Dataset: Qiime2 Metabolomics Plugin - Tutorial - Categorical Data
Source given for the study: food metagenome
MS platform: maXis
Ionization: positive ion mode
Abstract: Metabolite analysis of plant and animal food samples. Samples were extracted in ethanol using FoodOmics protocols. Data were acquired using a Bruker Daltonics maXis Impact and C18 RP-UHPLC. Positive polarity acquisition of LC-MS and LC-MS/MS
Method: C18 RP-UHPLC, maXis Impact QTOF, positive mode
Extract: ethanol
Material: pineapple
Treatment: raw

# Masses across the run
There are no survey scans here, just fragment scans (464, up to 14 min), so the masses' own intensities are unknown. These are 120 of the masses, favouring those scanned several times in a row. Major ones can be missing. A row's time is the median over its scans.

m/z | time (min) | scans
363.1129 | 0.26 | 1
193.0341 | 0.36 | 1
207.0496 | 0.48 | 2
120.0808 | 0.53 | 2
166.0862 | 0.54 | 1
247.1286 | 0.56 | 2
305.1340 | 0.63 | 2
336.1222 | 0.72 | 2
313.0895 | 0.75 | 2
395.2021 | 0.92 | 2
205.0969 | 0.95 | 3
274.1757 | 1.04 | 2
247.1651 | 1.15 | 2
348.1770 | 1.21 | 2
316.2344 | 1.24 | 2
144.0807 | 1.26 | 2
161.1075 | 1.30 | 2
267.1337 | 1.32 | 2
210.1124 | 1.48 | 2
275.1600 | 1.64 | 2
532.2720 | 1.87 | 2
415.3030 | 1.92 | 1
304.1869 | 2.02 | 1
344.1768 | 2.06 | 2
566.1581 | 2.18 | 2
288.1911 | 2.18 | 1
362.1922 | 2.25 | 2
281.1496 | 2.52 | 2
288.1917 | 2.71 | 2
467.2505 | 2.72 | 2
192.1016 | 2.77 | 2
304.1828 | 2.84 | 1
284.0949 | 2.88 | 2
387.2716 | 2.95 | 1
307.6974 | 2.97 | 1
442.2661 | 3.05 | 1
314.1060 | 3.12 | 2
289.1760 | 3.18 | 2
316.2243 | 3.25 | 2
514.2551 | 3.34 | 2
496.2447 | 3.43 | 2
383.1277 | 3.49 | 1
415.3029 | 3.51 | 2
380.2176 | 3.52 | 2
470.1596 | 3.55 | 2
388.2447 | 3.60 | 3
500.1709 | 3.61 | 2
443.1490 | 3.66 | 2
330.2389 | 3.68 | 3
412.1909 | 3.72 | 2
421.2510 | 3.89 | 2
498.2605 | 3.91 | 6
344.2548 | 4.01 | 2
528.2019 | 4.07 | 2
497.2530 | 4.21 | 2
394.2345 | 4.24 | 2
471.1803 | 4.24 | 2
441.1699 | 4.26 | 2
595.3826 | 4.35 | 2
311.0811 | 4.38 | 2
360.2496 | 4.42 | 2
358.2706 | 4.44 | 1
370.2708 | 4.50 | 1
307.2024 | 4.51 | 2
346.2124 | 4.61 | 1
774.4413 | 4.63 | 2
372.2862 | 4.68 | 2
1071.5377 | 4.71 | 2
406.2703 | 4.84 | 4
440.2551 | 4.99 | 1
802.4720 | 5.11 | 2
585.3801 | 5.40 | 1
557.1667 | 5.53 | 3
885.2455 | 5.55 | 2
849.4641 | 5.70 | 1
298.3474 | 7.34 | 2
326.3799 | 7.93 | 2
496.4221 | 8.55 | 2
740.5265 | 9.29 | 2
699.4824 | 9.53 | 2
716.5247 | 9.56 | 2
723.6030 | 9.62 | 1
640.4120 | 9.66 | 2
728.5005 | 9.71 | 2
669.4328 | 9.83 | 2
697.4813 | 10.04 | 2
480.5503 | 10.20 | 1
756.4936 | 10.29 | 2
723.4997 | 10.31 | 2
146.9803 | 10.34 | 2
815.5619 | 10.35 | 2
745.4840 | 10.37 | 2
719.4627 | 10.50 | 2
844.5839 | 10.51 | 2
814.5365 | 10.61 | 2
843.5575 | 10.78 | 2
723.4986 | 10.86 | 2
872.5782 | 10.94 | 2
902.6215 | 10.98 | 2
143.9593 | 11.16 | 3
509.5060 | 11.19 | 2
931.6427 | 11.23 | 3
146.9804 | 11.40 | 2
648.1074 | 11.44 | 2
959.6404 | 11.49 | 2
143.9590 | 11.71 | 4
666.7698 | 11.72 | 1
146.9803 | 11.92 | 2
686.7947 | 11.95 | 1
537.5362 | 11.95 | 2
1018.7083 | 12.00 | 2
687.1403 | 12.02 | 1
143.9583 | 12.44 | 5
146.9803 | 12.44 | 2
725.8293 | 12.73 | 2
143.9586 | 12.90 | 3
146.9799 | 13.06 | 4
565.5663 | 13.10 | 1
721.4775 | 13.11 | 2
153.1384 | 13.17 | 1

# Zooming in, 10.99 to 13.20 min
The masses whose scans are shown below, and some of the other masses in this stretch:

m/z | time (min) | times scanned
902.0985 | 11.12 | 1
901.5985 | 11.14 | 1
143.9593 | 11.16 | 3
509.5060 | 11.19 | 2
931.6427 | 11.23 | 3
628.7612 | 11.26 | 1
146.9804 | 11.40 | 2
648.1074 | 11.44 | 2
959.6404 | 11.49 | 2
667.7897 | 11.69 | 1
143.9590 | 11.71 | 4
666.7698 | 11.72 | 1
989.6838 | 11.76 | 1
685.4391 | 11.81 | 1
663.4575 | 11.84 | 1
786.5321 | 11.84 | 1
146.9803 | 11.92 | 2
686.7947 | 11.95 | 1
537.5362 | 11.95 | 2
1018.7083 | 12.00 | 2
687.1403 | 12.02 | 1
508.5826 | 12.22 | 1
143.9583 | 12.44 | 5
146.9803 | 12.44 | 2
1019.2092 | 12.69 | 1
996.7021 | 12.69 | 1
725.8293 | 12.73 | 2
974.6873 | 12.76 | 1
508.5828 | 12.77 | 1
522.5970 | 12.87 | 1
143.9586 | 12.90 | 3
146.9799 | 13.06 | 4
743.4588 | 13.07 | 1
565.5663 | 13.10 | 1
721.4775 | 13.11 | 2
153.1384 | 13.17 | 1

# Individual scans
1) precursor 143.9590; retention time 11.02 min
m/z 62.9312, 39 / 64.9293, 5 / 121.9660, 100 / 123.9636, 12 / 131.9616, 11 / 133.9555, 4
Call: Reads as inorganic or metal-containing ion. Confidence 0.80.

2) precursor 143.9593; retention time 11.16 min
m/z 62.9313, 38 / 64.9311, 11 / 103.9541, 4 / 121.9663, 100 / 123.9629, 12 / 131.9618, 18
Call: Reads as inorganic or metal-containing ion. Confidence 0.80.

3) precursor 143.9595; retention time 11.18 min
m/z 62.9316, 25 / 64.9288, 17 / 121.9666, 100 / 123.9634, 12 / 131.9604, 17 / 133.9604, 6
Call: Reads as inorganic or metal-containing ion. Confidence 0.80.

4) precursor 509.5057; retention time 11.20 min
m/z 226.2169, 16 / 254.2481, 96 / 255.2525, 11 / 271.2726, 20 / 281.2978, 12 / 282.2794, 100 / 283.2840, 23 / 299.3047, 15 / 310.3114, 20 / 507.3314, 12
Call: Tentatively N-[2-(tetradecanoylamino)ethyl]hexadecanamide, CCCCCCCCCCCCCCCC(=O)NCCNC(=O)CCCCCCCCCCCCC or a related isomer (C32H64N2O2, [M+H]+). Confidence 0.50. Class: Fatty Acyls.
Assigned peaks: m/z 226.2169 C14H28NO+; m/z 254.2481 C16H32NO+; m/z 282.2794 C18H36NO+; m/z 310.3114 C20H40NO+ (loss of C12H25NO)

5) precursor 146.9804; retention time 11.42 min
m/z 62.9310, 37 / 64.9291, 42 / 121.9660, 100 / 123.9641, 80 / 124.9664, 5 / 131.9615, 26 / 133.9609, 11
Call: Reads as inorganic or metal-containing ion. Confidence 0.80.

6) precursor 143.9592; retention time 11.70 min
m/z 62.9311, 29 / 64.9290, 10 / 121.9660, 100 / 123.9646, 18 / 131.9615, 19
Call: Reads as inorganic or metal-containing ion. Confidence 0.80.

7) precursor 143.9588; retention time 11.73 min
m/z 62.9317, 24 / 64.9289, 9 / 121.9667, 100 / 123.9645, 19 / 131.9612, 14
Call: Reads as inorganic or metal-containing ion. Confidence 0.80.

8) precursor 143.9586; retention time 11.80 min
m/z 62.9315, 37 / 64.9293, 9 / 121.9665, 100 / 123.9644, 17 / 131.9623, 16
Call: Reads as inorganic or metal-containing ion. Confidence 0.80.

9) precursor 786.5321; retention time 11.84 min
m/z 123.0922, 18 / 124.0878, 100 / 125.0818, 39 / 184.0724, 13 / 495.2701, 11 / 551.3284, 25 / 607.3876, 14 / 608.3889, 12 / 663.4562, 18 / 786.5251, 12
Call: By mass alone: 125.0818 C5H9N4+, 123.0922 C7H11N2+. Formula: undetermined. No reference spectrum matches.

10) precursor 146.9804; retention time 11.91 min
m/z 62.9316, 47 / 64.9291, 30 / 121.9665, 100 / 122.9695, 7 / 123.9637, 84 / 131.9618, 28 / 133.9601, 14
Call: Reads as inorganic or metal-containing ion. Confidence 0.80.

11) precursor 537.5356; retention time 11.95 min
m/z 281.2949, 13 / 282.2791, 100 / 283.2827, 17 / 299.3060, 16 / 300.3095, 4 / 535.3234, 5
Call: Tentatively N-[2-(hexadecanoylamino)ethyl]hexadecanamide, CCCCCCCCCCCCCCCC(=O)NCCNC(=O)CCCCCCCCCCCCCCC or a related isomer (C34H68N2O2, [M+H]+). Confidence 0.68. Class: Fatty Acyls.
Assigned peaks: m/z 281.2949 C18H37N2+; m/z 282.2791 C18H36NO+; m/z 299.3060 C18H39N2O+

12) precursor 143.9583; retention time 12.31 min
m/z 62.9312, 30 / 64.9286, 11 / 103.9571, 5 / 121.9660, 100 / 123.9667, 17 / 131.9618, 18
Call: Reads as inorganic or metal-containing ion. Confidence 0.80.

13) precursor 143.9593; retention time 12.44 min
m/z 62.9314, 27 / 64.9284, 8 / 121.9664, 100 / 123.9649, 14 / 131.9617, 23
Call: Reads as inorganic or metal-containing ion. Confidence 0.80.

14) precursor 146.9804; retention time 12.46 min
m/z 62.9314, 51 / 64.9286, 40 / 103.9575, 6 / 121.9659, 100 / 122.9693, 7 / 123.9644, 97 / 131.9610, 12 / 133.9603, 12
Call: Reads as inorganic or metal-containing ion. Confidence 0.80.

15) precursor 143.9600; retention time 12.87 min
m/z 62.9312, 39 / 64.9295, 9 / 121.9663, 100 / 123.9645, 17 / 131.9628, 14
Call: Reads as inorganic or metal-containing ion. Confidence 0.80.

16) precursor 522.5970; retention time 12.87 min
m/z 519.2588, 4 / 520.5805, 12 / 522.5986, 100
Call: The ion is C36H76N+. This scan alone may not settle the call.

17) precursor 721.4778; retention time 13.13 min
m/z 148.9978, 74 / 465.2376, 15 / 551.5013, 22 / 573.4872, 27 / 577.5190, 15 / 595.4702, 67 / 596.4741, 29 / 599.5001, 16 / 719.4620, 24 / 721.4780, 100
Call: C39H71NaO8P+; most likely C39H71O8P as [M+Na]+. No structure assigned. Confidence 0.93. Class: Glycerophospholipids.
Assigned peaks: m/z 148.9978 C2H7NaO4P+; m/z 465.2376 C23H39NaO6P+; m/z 551.5013 C33H68NaO4+ (loss of C6H3O4P); m/z 599.5001 C37H68NaO4+ (loss of C2H3O4P); m/z 721.4780 precursor
Structure candidates for C39H71O8P [M+Na]+, most likely first: 0.14 CCC=CCC=CCC=CCCCCCCCC(=O)OC(COC(=O)CCCCCCCCCCCCCCC)COP(=O)(O)OCC; 0.03 CCCCCC=CCC=CCC=CCCCCCCC(=O)OC(COC(=O)CCCCCCCCCCCCC)COP(=O)(O)OCC (in silico); 0.83 none of these

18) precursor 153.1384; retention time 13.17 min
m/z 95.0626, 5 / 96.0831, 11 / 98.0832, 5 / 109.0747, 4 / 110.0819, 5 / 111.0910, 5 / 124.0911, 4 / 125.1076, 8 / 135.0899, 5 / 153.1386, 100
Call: The ion is C9H17N2+.

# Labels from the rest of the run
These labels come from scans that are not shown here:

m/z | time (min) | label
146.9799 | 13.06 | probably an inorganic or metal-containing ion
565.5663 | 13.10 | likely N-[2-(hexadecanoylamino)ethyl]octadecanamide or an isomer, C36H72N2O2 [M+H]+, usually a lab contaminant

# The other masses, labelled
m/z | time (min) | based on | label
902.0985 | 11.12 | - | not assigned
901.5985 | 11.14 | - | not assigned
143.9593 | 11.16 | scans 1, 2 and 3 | probably an inorganic or metal-containing ion
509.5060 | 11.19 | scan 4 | tentatively N-[2-(tetradecanoylamino)ethyl]hexadecanamide or an isomer, C32H64N2O2 [M+H]+, usually a lab contaminant
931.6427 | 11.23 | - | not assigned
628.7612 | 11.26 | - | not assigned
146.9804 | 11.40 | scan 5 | probably an inorganic or metal-containing ion
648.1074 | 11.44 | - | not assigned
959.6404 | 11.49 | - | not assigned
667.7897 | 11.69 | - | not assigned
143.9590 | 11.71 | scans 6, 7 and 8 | probably an inorganic or metal-containing ion
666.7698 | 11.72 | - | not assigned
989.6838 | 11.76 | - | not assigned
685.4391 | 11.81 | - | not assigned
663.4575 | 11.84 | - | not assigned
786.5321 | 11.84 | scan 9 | not assigned
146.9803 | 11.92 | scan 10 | probably an inorganic or metal-containing ion
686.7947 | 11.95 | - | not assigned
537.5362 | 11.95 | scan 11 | tentatively N-[2-(hexadecanoylamino)ethyl]hexadecanamide or an isomer, C34H68N2O2 [M+H]+, usually a lab contaminant
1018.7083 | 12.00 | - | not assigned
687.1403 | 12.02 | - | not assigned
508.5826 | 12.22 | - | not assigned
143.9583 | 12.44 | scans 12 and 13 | probably an inorganic or metal-containing ion
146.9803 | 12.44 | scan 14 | probably an inorganic or metal-containing ion
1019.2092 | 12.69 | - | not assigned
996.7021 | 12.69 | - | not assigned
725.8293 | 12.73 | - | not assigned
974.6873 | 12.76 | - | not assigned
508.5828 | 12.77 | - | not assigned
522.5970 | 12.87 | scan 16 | probably C36H76N+
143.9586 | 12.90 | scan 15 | probably an inorganic or metal-containing ion
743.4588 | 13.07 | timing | probably [M+2Na-H]+ of the molecule that gives 721.4775 (C39H71O8P)
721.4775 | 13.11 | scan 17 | probably C39H71O8P [M+Na]+
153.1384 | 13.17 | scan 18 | probably C9H17N2+

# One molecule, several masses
- At 13.11 min, 2 masses probably come from one molecule, C39H71O8P: 721.4775 [M+Na]+ and 743.4588 [M+2Na-H]+.